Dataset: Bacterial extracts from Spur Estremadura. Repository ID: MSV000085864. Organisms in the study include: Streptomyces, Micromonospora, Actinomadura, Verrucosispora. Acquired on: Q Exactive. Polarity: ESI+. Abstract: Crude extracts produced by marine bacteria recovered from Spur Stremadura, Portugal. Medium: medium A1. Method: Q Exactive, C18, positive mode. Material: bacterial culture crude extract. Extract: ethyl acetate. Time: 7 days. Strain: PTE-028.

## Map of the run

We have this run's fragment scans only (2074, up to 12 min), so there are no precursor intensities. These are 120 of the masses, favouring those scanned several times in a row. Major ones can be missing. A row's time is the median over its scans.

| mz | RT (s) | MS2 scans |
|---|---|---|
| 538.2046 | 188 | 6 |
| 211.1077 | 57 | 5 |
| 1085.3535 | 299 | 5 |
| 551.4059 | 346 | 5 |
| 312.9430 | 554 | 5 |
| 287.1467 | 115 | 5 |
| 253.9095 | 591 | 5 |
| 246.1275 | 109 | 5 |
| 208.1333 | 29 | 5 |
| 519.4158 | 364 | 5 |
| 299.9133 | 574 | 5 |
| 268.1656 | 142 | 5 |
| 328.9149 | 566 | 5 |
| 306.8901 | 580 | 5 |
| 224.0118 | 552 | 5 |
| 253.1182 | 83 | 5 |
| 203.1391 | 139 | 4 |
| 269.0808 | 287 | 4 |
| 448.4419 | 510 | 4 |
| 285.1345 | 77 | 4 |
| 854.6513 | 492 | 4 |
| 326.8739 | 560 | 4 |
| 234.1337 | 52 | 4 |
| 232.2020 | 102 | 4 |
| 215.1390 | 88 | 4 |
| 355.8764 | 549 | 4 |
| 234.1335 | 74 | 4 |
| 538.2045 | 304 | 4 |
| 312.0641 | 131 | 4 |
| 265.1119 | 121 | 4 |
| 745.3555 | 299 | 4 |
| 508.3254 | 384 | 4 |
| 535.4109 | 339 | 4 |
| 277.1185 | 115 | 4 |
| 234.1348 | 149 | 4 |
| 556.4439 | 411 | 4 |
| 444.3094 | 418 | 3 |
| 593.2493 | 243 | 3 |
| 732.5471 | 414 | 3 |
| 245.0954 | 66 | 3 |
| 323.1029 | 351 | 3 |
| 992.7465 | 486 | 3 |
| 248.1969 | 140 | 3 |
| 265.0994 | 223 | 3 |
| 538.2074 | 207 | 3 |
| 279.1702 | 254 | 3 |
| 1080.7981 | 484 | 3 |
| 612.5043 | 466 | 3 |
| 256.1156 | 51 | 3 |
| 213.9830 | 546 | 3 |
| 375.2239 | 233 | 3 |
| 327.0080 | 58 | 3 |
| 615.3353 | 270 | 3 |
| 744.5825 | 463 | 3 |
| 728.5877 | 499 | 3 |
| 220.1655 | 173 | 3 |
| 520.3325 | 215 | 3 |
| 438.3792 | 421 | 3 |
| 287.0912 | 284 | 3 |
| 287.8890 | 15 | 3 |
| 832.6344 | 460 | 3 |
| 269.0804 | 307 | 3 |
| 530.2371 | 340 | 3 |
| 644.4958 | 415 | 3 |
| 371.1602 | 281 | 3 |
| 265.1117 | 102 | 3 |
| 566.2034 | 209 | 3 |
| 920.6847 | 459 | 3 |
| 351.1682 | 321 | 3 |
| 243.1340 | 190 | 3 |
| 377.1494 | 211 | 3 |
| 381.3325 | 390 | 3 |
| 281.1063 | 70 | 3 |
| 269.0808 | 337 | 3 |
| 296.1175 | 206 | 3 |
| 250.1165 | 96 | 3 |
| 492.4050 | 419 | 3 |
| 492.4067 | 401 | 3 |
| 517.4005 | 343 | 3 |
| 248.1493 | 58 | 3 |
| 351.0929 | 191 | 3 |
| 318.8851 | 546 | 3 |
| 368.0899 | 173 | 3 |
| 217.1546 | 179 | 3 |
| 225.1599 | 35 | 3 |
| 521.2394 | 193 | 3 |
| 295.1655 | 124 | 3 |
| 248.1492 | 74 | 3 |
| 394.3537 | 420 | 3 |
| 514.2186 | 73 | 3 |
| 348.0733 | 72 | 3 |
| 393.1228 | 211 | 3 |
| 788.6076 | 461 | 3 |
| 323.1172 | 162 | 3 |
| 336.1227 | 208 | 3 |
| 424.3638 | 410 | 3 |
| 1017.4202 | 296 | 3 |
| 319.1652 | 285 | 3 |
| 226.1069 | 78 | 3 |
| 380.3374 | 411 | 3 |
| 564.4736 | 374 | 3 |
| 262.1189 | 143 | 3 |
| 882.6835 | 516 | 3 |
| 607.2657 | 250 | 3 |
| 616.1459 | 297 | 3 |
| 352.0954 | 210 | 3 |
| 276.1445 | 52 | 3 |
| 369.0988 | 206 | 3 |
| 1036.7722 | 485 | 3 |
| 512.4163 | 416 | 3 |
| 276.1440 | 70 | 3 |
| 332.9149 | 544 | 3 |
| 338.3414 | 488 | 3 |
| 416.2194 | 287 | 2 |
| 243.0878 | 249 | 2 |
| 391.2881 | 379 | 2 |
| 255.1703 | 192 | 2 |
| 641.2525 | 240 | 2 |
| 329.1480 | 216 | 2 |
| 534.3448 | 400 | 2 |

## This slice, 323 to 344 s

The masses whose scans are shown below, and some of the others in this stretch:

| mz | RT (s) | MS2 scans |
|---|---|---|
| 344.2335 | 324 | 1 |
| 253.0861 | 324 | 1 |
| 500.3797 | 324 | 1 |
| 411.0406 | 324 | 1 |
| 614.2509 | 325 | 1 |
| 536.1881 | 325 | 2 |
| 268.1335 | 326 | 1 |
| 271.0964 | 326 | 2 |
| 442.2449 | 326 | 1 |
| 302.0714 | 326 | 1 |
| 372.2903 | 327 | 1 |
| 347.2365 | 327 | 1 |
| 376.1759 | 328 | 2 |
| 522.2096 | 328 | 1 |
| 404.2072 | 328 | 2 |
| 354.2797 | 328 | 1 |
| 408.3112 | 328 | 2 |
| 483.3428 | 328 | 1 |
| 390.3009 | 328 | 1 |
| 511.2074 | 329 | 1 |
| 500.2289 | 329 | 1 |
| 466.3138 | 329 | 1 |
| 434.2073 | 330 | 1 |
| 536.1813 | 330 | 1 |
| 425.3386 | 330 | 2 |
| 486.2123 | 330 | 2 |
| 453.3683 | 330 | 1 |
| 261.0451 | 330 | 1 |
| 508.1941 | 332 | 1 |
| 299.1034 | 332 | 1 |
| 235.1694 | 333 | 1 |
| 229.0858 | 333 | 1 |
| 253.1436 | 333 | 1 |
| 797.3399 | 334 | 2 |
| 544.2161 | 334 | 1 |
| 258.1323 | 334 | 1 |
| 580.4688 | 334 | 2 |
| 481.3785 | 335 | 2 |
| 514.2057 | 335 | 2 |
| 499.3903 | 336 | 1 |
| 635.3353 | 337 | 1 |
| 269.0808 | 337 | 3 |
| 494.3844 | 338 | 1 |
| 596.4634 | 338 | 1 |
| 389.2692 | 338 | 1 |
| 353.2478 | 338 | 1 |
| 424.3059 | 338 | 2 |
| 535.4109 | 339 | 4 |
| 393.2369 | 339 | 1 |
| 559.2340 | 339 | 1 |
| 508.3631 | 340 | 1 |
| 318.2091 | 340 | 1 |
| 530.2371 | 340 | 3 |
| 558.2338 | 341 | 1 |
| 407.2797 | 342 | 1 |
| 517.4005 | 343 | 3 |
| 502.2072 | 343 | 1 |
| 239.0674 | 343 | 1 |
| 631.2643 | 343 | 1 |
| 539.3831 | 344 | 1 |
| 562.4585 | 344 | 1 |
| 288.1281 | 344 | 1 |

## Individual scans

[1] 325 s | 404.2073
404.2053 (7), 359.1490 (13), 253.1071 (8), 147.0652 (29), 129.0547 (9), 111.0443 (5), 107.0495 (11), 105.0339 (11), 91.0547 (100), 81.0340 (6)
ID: Ion formula C22H30NO6+; adduct and structure open. (p = 0.94).
Peak assignments: 81.0340 C5H5O+; 91.0547 C7H7+; 105.0339 C7H5O+; 107.0495 C7H7O+; 111.0443 C6H7O2+; 129.0547 C6H9O3+; 147.0652 C6H11O4+; 253.1071 C13H17O5+; 359.1490 C20H23O6+; 404.2053 C22H30NO6+ (precursor)

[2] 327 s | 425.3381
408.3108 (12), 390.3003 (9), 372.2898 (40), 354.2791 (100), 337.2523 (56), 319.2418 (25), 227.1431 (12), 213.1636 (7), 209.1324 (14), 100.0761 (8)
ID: [M+NH4]+ of C24H41NO4; best candidate, uncertain: CC(CCC(N)=O)C1CCC2C3C(O)CC4CC(O)CCC4(C)C3CC(O)C12C. (p = 0.57).
Peak assignments: 100.0761 C5H10NO+; 209.1324 C16H17+; 213.1636 C16H21+; 227.1431 C16H19O+; 354.2791 C24H36NO+; 372.2898 C24H38NO2+; 390.3003 C24H40NO3+; 408.3108 C24H42NO4+
Chance of each structure for C24H41NO4 [M+NH4]+: CC(CCC(N)=O)C1CCC2C3C(O)CC4CC(O)CCC4(C)C3CC(O)C12C (0.57); other (0.43)

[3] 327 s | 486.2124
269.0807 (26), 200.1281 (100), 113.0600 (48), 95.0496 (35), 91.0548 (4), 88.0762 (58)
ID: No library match. Tentative formulas, best first: C26H32NO8+ 0.78. If C26H32NO8+: assigned ions: 269.0807 C16H13O4+, 200.1281 C10H18NO3+, 113.0600 C6H9O2+, 95.0496 C6H7O+, 91.0548 C7H7+, 88.0762 C4H10NO+.

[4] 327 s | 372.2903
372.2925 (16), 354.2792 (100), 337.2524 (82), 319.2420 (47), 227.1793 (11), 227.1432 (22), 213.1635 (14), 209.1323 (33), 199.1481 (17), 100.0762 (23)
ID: Elutes with scan 2, and together they fit one molecule, C24H41NO4, as [M+NH4]+ there and [M+H-2H2O]+ here. So this ion is probably C24H38NO2+.
Peak assignments: 100.0762 C5H10NO+; 199.1481 C15H19+; 213.1635 C16H21+; 227.1432 C16H19O+; 227.1793 C17H23+; 319.2420 C24H31+; 337.2524 C24H33O+; 354.2792 C24H36NO+; 372.2925 C24H38NO2+ (precursor)

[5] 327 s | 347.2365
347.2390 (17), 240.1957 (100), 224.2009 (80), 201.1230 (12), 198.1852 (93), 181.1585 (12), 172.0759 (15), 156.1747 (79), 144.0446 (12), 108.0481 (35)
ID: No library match. Tentative formulas, best first: C17H35N2O3S+ 0.80. The first would be C17H34N2O3S as [M+H]+. If C17H35N2O3S+: fragments: 240.1957 C14H26NO2+, 224.2009 C14H26NO+, 201.1230 C9H17N2O3+, 198.1852 C12H24NO+, 181.1585 C12H21O+, 156.1747 C10H22N+, 108.0481 C3H10NOS+.

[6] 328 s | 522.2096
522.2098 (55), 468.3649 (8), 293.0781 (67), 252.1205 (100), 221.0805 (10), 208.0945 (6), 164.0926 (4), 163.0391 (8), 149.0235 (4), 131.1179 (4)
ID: Tentative composition C27H33NNaO8+. (p = 0.79).
Peak assignments: 163.0391 C9H7O3+; 208.0945 C9H15NNaO3+; 221.0805 C12H13O4+; 252.1205 C11H19NNaO4+; 293.0781 C16H14NaO4+; 522.2098 C27H33NNaO8+ (precursor)

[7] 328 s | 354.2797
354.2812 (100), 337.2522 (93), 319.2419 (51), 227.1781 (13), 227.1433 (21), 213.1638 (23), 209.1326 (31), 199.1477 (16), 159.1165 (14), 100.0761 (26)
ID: Ion formula C24H36NO+; adduct and structure open. (p = 0.92). Likely class: Steroids and steroid derivatives.
Peak assignments: 100.0761 C5H10NO+; 159.1165 C12H15+; 199.1477 C15H19+; 209.1326 C16H17+; 213.1638 C16H21+; 227.1433 C16H19O+; 319.2419 C24H31+; 337.2522 C24H33O+; 354.2812 C24H36NO+ (precursor)

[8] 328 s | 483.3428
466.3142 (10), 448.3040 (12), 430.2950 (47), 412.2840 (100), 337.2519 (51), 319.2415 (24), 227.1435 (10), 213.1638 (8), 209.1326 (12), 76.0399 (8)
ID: Level 3: C26H43NO6 | [M+NH4]+ | glycocholic acid or isomer | CC(CCC(=O)NCC(=O)O)C1CCC2C3C(O)CC4CC(O)CCC4(C)C3CC(O)C12C. Belongs to Lipids and lipid-like molecules > Steroids and steroid derivatives.
Peak assignments: 76.0399 C2H6NO2+; 209.1326 C16H17+; 213.1638 C16H21+; 227.1435 C16H19O+; 319.2415 C24H31+; 337.2519 C24H33O+; 412.2840 C26H38NO3+; 430.2950 C26H40NO4+

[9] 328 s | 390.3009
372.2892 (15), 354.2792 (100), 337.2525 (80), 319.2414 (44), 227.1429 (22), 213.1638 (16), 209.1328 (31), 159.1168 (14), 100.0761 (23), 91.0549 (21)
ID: Appears at about the same time as scan 2, and together they fit one molecule, C24H41NO4, as [M+NH4]+ there and [M+H-H2O]+ here. The ion is then C24H40NO3+.
Peak assignments: 100.0761 C5H10NO+; 159.1168 C12H15+; 209.1328 C16H17+; 213.1638 C16H21+; 319.2414 C24H31+; 337.2525 C24H33O+; 354.2792 C24H36NO+; 372.2892 C24H38NO2+

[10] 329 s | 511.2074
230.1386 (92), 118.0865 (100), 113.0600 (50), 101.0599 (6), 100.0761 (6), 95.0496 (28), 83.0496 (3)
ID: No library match. Tentative formulas, best first: C27H31N2O8+ 0.19. Fragments with one fitting formula: 118.0865 C5H12NO2+, 113.0600 C6H9O2+, 101.0599 C5H9O2+, 100.0761 C5H10NO+, 95.0496 C6H7O+.

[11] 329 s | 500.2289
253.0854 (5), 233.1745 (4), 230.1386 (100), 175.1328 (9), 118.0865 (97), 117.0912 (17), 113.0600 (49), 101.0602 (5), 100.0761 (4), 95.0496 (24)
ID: Tentative composition C27H34NO8+. This ion alone may not settle the call. (p = 0.77).
Peak assignments: 95.0496 C6H7O+; 100.0761 C5H10NO+; 101.0602 C5H9O2+; 113.0600 C6H9O2+; 117.0912 C6H13O2+; 118.0865 C5H12NO2+; 175.1328 C9H19O3+; 230.1386 C11H20NO4+; 253.0854 C16H13O3+

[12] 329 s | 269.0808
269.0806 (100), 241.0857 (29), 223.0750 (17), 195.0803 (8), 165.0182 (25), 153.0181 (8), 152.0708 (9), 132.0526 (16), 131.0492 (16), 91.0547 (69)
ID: Ion formula C16H13O4+; adduct and structure open. (p = 1.00).
Peak assignments: 91.0547 C7H7+; 131.0492 C9H7O+; 153.0181 C7H5O4+; 165.0182 C8H5O4+; 195.0803 C14H11O+; 223.0750 C15H11O2+; 241.0857 C15H13O3+; 269.0806 C16H13O4+ (precursor)

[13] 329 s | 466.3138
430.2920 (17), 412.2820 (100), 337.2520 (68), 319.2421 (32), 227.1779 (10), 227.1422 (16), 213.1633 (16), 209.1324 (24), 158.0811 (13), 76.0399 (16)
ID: glycocholic acid, C26H43NO6, [M+H]+, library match (level 2). SMILES CC(CCC(=O)NCC(=O)O)C1CCC2C3C(O)CC4CC(O)CCC4(C)C3CC(O)C12C. (Steroids and steroid derivatives).
Peak assignments: 76.0399 C2H6NO2+; 158.0811 C7H12NO3+; 209.1324 C16H17+; 213.1633 C16H21+; 227.1422 C16H19O+; 319.2421 C24H31+; 337.2520 C24H33O+; 412.2820 C23H40O6+•

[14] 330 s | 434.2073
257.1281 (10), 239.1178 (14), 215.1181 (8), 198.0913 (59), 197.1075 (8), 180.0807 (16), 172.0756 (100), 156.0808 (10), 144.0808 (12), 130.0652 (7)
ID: C25H28N3O4+; most likely C25H27N3O4 as [M+H]+. No structure assigned. (p = 0.96). Likely class: Carboxylic acids and derivatives.
Peak assignments: 130.0652 C9H8N+; 144.0808 C10H10N+; 156.0808 C11H10N+; 172.0756 C11H10NO+; 180.0807 C13H10N+; 197.1075 C13H13N2+; 198.0913 C13H12NO+; 215.1181 C13H15N2O+; 239.1178 C15H15N2O+; 257.1281 C15H17N2O2+
Chance of each structure for C25H27N3O4 [M+H]+: CC(=O)NCCc1c(C(c2c[nH]c3ccccc23)C(O)COC(C)=O)[nH]c2ccccc12 (in silico) (0.20); CC(=O)NCCc1c(C(c2c[nH]c3ccccc23)C(CO)OC(C)=O)[nH]c2ccccc12 (in silico) (0.03); other (0.77)

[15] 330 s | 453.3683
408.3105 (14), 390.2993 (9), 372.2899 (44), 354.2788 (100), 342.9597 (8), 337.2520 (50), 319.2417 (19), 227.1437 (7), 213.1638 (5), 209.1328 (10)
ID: Ion formula C26H49N2O4+; adduct and structure open. (p = 0.94). Likely class: Steroids and steroid derivatives.
Peak assignments: 209.1328 C16H17+; 213.1638 C16H21+; 227.1437 C16H19O+; 354.2788 C24H36NO+; 372.2899 C24H38NO2+; 390.2993 C24H40NO3+; 408.3105 C24H42NO4+

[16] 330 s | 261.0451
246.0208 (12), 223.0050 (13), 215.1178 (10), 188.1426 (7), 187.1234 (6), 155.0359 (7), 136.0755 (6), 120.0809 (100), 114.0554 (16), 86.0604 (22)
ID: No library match. No confident formula.

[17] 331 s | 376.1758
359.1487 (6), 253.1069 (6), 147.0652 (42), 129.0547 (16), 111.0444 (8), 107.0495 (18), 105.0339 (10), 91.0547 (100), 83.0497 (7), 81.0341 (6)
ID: C20H26NO6+; most likely C20H22O6 as [M+NH4]+. No structure assigned. (p = 0.99).
Peak assignments: 81.0341 C5H5O+; 83.0497 C5H7O+; 91.0547 C7H7+; 105.0339 C7H5O+; 107.0495 C7H7O+; 111.0444 C6H7O2+; 129.0547 C6H9O3+; 147.0652 C6H11O4+; 253.1069 C13H17O5+; 359.1487 C20H23O6+
Chance of each structure for C20H22O6 [M+NH4]+: OCC(O)C1OC(c2ccccc2)OC2COC(c3ccccc3)OC21 (0.15); OCC1OC(c2ccccc2)OC2C(CO)OC(c3ccccc3)OC12 (0.09); OCC1OC(c2ccccc2)OCC(O)C2OC(c3ccccc3)OC12 (0.06); OC1COC(c2ccccc2)OCC2OC(c3ccccc3)OC2C1O (0.05); OC1COC(c2ccccc2)OC(C2COC(c3ccccc3)O2)C1O (0.05); other (0.60)

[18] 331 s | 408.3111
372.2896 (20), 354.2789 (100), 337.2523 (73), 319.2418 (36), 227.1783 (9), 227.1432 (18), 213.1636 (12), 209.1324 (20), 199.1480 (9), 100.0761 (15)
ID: Appears at about the same time as scan 2, and the two masses fit one molecule, C24H41NO4, as [M+NH4]+ there and [M+H]+ here. That would make the ion C24H42NO4+.
Peak assignments: 100.0761 C5H10NO+; 199.1480 C15H19+; 209.1324 C16H17+; 213.1636 C16H21+; 319.2418 C24H31+; 337.2523 C24H33O+; 354.2789 C24H36NO+; 372.2896 C24H38NO2+

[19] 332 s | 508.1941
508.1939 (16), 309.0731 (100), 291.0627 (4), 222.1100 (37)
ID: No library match. Tentative formulas, best first: C26H31NNaO8+ 0.51. The first would be C26H31NO8 as [M+Na]+. If C26H31NNaO8+: fragment formulas: 309.0731 C16H14NaO5+, 222.1100 C10H17NNaO3+.

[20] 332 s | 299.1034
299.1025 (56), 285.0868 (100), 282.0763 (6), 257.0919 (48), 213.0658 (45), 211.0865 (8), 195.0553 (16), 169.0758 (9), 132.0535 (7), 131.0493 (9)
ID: C16H15N2O4+; most likely C16H14N2O4 as [M+H]+. No structure assigned. (p = 0.96). Likely class: Harmala alkaloids.
Peak assignments: 131.0493 C9H7O+; 169.0758 C11H9N2+; 195.0553 C12H7N2O+; 211.0865 C13H11N2O+; 213.0658 C12H9N2O2+; 257.0919 C14H13N2O3+; 282.0763 C16H12NO4+; 285.0868 C15H13N2O4+; 299.1025 C16H15N2O4+ (precursor)

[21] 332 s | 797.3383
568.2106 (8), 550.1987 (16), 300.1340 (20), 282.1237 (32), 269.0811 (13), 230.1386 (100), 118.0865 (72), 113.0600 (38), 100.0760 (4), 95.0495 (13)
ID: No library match. No confident formula. Fragments with one fitting formula: 118.0865 C5H12NO2+, 113.0600 C6H9O2+, 95.0495 C6H7O+.

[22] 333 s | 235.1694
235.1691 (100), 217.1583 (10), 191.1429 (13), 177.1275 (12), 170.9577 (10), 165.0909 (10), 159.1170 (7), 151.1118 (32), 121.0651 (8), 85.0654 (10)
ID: C15H23O2+; most likely C15H22O2 as [M+H]+. No structure assigned. (p = 0.84).
Peak assignments: 85.0654 C5H9O+; 121.0651 C8H9O+; 151.1118 C10H15O+; 159.1170 C12H15+; 165.0909 C10H13O2+; 177.1275 C12H17O+; 191.1429 C13H19O+; 217.1583 C15H21O+; 235.1691 C15H23O2+ (precursor)

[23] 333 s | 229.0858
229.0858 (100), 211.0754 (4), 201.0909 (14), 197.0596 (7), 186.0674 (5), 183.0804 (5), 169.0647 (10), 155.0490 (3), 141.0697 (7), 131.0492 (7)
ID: [M+H]+, C14H12O3, COc1cc(C=Cc2ccccc2)oc(=O)c1, Desmethoxyyangonin [level 2]. (Phenylpropanoids and polyketides > Kavalactones).
Peak assignments: 131.0492 C9H7O+; 141.0697 C11H9+; 155.0490 C11H7O+; 169.0647 C12H9O+; 183.0804 C13H11O+; 186.0674 C12H10O2+•; 197.0596 C13H9O2+; 201.0909 C13H13O2+; 211.0754 C14H11O2+; 229.0858 C14H13O3+ (precursor)

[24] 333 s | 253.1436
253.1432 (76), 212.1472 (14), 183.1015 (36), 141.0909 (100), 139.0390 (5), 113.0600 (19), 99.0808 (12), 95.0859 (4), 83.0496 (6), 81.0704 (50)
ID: C14H21O4+; most likely C14H20O4 as [M+H]+. No structure assigned. (p = 0.93).
Peak assignments: 81.0704 C6H9+; 83.0496 C5H7O+; 95.0859 C7H11+; 99.0808 C6H11O+; 113.0600 C6H9O2+; 139.0390 C7H7O3+; 141.0909 C8H13O2+; 183.1015 C10H15O3+; 253.1432 C14H21O4+ (precursor)

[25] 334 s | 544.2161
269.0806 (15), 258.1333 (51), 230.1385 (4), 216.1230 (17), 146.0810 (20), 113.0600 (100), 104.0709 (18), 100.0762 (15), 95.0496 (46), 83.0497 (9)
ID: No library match. Tentative formulas, best first: C28H34NO10+ 0.12. Fragments with one fitting formula: 146.0810 C6H12NO3+, 113.0600 C6H9O2+, 104.0709 C4H10NO2+, 100.0762 C5H10NO+, 95.0496 C6H7O+, 83.0497 C5H7O+.

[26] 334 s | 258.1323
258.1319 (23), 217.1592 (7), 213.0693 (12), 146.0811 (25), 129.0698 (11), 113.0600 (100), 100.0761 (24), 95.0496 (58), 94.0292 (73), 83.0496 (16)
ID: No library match. Tentative formulas, best first: C12H20NO5+ 0.34. Fragments with one fitting formula: 146.0811 C6H12NO3+, 129.0698 C10H9+, 113.0600 C6H9O2+, 100.0761 C5H10NO+, 95.0496 C6H7O+, 94.0292 C5H4NO+, 83.0496 C5H7O+.

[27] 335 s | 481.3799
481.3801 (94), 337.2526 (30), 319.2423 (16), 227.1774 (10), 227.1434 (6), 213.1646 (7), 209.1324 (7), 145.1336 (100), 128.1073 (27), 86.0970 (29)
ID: Tentative composition C31H49N2O2+. (p = 0.51).
Peak assignments: 86.0970 C5H12N+; 128.1073 C7H14NO+; 145.1336 C7H17N2O+; 209.1324 C16H17+; 213.1646 C16H21+; 227.1434 C16H19O+; 319.2423 C24H31+; 337.2526 C24H33O+; 481.3801 C31H49N2O2+ (precursor)

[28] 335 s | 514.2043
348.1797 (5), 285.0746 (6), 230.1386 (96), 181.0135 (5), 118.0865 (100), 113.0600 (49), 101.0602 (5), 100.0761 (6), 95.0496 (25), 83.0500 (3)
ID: C27H32NO9+; most likely C27H31NO9 as [M+H]+. No structure assigned. (p = 0.93).
Peak assignments: 95.0496 C6H7O+; 100.0761 C5H10NO+; 101.0602 C5H9O2+; 113.0600 C6H9O2+; 118.0865 C5H12NO2+; 181.0135 C8H5O5+; 230.1386 C11H20NO4+; 285.0746 C16H13O5+; 348.1797 C19H26NO5+

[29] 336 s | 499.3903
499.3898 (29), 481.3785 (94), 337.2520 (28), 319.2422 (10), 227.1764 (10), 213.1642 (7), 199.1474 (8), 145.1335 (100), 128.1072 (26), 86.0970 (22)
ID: Tentative composition C31H51N2O3+. (p = 0.61).
Peak assignments: 86.0970 C5H12N+; 128.1072 C7H14NO+; 145.1335 C7H17N2O+; 199.1474 C15H19+; 213.1642 C16H21+; 227.1764 C12H23N2O2+; 337.2520 C24H33O+; 481.3785 C31H49N2O2+; 499.3898 C31H51N2O3+ (precursor)

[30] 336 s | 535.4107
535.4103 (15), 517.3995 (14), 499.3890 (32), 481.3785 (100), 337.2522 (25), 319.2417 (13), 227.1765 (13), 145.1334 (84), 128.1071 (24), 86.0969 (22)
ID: Ion formula C31H55N2O5+; adduct and structure open. (p = 1.00). Likely class: Steroids and steroid derivatives.
Peak assignments: 86.0969 C5H12N+; 128.1071 C7H14NO+; 145.1334 C7H17N2O+; 227.1765 C12H23N2O2+; 481.3785 C31H49N2O2+; 499.3890 C31H51N2O3+; 517.3995 C31H53N2O4+; 535.4103 C31H55N2O5+ (precursor)

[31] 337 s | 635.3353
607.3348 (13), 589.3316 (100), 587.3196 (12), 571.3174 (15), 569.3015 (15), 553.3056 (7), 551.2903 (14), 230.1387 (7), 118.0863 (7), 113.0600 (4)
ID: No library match. No confident formula. Neutral losses: CH2O2 to 589.3316, CH2O2 + H2O to 571.3174. Fragments with one fitting formula: 118.0863 C5H12NO2+.

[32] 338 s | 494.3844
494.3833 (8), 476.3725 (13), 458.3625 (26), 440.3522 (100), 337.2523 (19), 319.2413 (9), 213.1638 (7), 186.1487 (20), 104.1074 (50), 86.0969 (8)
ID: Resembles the [M+H]+ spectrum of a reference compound (CC(CCC(=O)OCC(C)(C)N)C1CCC2C3C(O)CC4CC(O)CCC4(C)C3CC(O)C12C, m/z 480.3684); the precursor differs by +CH2. Formula C29H51NO5, [M+H]+. Probably one more CH2 (methylated form or homolog); the site is not known. The link is tentative.
Peak assignments: 86.0969 C5H12N+; 104.1074 C5H14NO+; 186.1487 C10H20NO2+; 213.1638 C16H21+; 440.3522 C29H46NO2+; 458.3625 C29H48NO3+; 476.3725 C29H50NO4+; 494.3833 C29H52NO5+ (precursor)

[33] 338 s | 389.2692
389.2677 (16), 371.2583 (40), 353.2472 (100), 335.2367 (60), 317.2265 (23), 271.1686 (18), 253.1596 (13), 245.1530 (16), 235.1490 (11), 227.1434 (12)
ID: Ion formula C24H37O4+; adduct and structure open. (p = 1.00). Likely class: Steroids and steroid derivatives.
Peak assignments: 227.1434 C16H19O+; 245.1530 C16H21O2+; 271.1686 C18H23O2+; 317.2265 C24H29+; 335.2367 C24H31O+; 353.2472 C24H33O2+; 371.2583 C24H35O3+; 389.2677 C24H37O4+ (precursor)

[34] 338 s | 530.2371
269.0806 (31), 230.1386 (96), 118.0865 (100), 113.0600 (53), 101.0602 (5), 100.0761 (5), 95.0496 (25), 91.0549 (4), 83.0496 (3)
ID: Ion formula C28H36NO9+; adduct and structure open. (p = 0.95). Likely class: Flavonoids.
Peak assignments: 95.0496 C6H7O+; 100.0761 C5H10NO+; 101.0602 C5H9O2+; 113.0600 C6H9O2+; 118.0865 C5H12NO2+; 230.1386 C11H20NO4+; 269.0806 C16H13O4+

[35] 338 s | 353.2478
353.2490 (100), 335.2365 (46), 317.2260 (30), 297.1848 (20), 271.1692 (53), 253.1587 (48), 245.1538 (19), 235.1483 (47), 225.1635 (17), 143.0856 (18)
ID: Ion formula C24H33O2+; adduct and structure open. (p = 0.99). Likely class: Steroids and steroid derivatives.
Peak assignments: 143.0856 C11H11+; 225.1635 C17H21+; 235.1483 C18H19+; 245.1538 C16H21O2+; 253.1587 C18H21O+; 271.1692 C18H23O2+; 297.1848 C20H25O2+; 317.2260 C24H29+; 335.2365 C24H31O+; 353.2490 C24H33O2+ (precursor)

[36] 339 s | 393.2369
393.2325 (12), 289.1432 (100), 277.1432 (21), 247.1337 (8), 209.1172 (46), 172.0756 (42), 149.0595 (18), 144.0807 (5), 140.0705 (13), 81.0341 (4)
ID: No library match. Tentative formulas, best first: C21H33N2O5+ 0.10. Fragments with one fitting formula: 144.0807 C10H10N+.

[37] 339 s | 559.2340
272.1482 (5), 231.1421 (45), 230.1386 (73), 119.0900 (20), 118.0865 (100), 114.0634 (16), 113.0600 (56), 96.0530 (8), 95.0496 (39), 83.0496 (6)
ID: Tentative composition C29H36NO10+. The selected precursor is its M+1 isotope peak. (p = 0.55)

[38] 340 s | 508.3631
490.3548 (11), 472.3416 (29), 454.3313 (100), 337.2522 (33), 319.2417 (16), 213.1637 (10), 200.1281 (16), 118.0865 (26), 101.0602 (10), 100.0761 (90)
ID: C29H50NO6+; most likely C29H49NO6 as [M+H]+. No structure assigned. (p = 0.93). Likely class: Steroids and steroid derivatives.
Peak assignments: 100.0761 C5H10NO+; 101.0602 C5H9O2+; 118.0865 C5H12NO2+; 200.1281 C10H18NO3+; 213.1637 C16H21+; 454.3313 C29H44NO3+; 472.3416 C29H46NO4+; 490.3548 C29H48NO5+

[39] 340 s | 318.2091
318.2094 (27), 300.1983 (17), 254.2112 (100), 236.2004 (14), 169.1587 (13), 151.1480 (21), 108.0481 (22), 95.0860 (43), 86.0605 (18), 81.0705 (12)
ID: C16H32NO3S+; most likely C16H31NO3S as [M+H]+. No structure assigned. (p = 0.72).
Peak assignments: 81.0705 C6H9+; 86.0605 C4H8NO+; 95.0860 C7H11+; 108.0481 C3H10NOS+; 151.1480 C11H19+; 169.1587 C11H21O+; 236.2004 C15H26NO+; 254.2112 C15H28NO2+; 300.1983 C16H30NO2S+; 318.2094 C16H32NO3S+ (precursor)

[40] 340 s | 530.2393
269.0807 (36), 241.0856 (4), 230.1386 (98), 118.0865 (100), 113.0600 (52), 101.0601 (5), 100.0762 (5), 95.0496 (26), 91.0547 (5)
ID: Ion formula C28H36NO9+; adduct and structure open. (p = 0.95). Likely class: Flavonoids.
Peak assignments: 91.0547 C7H7+; 95.0496 C6H7O+; 100.0762 C5H10NO+; 101.0601 C5H9O2+; 113.0600 C6H9O2+; 118.0865 C5H12NO2+; 230.1386 C11H20NO4+; 269.0807 C16H13O4+

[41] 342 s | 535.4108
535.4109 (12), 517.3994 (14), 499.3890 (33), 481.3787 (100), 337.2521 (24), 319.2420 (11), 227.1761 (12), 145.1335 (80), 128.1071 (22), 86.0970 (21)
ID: Level 3: related to the [M+H]+ ion of a known compound, CC(C)CNC(=O)CCC(C)C1CCC2C3C(O)CC4CC(O)CCC4(C)C3CC(O)C12C, with +C3H5NO (+71.0371 Da). Ion C31H55N2O5+, neutral C31H54N2O5. Treat the relationship as a lead only.
Peak assignments: 128.1071 C7H14NO+; 145.1335 C7H17N2O+; 227.1761 C12H23N2O2+; 481.3787 C31H49N2O2+; 499.3890 C31H51N2O3+; 517.3994 C31H53N2O4+; 535.4109 C31H55N2O5+ (precursor)

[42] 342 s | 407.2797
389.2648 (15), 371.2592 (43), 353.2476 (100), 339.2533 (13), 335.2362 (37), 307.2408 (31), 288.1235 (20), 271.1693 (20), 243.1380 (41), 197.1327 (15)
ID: Level 3: C24H38O5 | [M+H]+ | 3-alpha-7-beta-12-keto or isomer | CC(CCC(=O)O)C1CCC2C3C(O)CC4CC(O)CCC4(C)C3CC(=O)C12C. Compound class: Lipids and lipid-like molecules / Steroids and steroid derivatives.
Peak assignments: 197.1327 C15H17+; 307.2408 C23H31+; 335.2362 C24H31O+; 353.2476 C24H33O2+; 371.2592 C24H35O3+

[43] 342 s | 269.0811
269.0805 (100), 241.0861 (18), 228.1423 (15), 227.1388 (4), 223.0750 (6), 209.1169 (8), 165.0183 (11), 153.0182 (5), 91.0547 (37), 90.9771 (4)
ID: Ion formula C16H13O4+; adduct and structure open. (p = 1.00).
Peak assignments: 91.0547 C7H7+; 153.0182 C7H5O4+; 165.0183 C8H5O4+; 223.0750 C15H11O2+; 241.0861 C15H13O3+; 269.0805 C16H13O4+ (precursor)

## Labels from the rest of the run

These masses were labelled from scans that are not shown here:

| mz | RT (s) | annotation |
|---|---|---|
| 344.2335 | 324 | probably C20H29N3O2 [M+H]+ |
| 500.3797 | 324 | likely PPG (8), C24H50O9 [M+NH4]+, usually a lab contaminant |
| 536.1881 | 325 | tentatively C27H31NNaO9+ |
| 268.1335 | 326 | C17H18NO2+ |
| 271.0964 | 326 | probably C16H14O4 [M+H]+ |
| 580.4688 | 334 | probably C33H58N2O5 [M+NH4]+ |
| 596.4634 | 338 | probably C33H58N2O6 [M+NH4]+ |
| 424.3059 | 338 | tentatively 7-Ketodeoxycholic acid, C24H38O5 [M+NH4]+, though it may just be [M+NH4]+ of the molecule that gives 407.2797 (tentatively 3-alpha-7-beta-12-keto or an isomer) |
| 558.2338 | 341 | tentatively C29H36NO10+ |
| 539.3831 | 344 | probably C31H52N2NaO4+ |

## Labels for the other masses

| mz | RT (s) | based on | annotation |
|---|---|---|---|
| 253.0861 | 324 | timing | probably [M+H-H2O]+ of the molecule that gives 271.0964 (C16H14O4) |
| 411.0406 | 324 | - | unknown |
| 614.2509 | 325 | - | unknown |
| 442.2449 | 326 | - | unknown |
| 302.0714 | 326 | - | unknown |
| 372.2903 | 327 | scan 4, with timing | probably [M+H-2H2O]+ of the molecule that gives 425.3386 (C24H41NO4) |
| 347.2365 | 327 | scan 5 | unknown |
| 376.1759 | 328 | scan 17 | probably C20H22O6 [M+NH4]+ |
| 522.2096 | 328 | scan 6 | tentatively C27H33NNaO8+ |
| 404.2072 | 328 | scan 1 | C22H30NO6+ |
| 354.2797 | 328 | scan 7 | C24H36NO+ |
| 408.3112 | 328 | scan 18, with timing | probably [M+H]+ of the molecule that gives 425.3386 (C24H41NO4) |
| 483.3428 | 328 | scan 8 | tentatively glycocholic acid or an isomer, C26H43NO6 [M+NH4]+ |
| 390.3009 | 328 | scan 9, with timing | probably [M+H-H2O]+ of the molecule that gives 425.3386 (C24H41NO4) |
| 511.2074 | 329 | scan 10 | unknown |
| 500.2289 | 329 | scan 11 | tentatively C27H34NO8+ |
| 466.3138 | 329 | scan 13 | putatively glycocholic acid, C26H43NO6 [M+H]+ |
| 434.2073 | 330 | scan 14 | probably C25H27N3O4 [M+H]+ |
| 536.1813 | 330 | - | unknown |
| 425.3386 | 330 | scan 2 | tentatively CC(CCC(N)=O)C1CCC2C3C(O)CC4CC(O)CCC4(C)C3CC(O)C12C, C24H41NO4 [M+NH4]+ |
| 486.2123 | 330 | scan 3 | unknown |
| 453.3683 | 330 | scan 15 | C26H49N2O4+ |
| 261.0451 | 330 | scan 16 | unknown |
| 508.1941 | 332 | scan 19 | unknown |
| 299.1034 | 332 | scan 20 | probably C16H14N2O4 [M+H]+ |
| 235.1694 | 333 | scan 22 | probably C15H22O2 [M+H]+ |
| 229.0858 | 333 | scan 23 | putatively Desmethoxyyangonin, C14H12O3 [M+H]+ |
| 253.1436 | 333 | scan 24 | probably C14H20O4 [M+H]+ |
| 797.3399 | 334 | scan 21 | unknown |
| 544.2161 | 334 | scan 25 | unknown |
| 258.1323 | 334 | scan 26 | unknown |
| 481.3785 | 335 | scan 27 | tentatively C31H49N2O2+ |
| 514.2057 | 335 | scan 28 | probably C27H31NO9 [M+H]+ |
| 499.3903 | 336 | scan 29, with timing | probably [M+H-2H2O]+ of the molecule that gives 535.4109 (C31H54N2O5) |
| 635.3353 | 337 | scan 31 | unknown |
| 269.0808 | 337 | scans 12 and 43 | C16H13O4+ |
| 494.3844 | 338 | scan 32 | probably C29H51NO5 [M+H]+ |
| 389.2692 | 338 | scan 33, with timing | probably [M+H-H2O]+ of the molecule that gives 407.2797 (tentatively 3-alpha-7-beta-12-keto or an isomer) |
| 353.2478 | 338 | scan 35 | C24H33O2+ |
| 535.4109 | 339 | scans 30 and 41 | probably C31H54N2O5 [M+H]+ |
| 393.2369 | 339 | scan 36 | unknown |
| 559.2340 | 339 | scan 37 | perhaps an isotope peak of C29H36NO10+ |
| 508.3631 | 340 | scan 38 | probably C29H49NO6 [M+H]+ |
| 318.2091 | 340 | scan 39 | probably C16H31NO3S [M+H]+ |
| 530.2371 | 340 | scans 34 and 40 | C28H36NO9+ |
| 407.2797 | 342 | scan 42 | tentatively 3-alpha-7-beta-12-keto or an isomer, C24H38O5 [M+H]+ |
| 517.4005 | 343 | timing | probably [M+H-H2O]+ of the molecule that gives 535.4109 (C31H54N2O5) |
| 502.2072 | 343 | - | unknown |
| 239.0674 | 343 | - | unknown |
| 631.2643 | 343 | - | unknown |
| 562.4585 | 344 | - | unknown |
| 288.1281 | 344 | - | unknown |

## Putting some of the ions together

- At 326 s, 2 masses probably come from one molecule, C16H14O4: 271.0964 [M+H]+ and 253.0861 [M+H-H2O]+.
- At 330 s, 4 masses probably come from one molecule, tentatively CC(CCC(N)=O)C1CCC2C3C(O)CC4CC(O)CCC4(C)C3CC(O)C12C (C24H41NO4): 425.3386 [M+NH4]+, 408.3112 [M+H]+, 390.3009 [M+H-H2O]+ and 372.2903 [M+H-2H2O]+.
- At 339 s, 3 masses probably come from one molecule, C31H54N2O5: 535.4109 [M+H]+, 517.4005 [M+H-H2O]+ and 499.3903 [M+H-2H2O]+.
- At 342 s, 2 masses probably come from one molecule, tentatively 3-alpha-7-beta-12-keto or an isomer (C24H38O5): 407.2797 [M+H]+ and 389.2692 [M+H-H2O]+.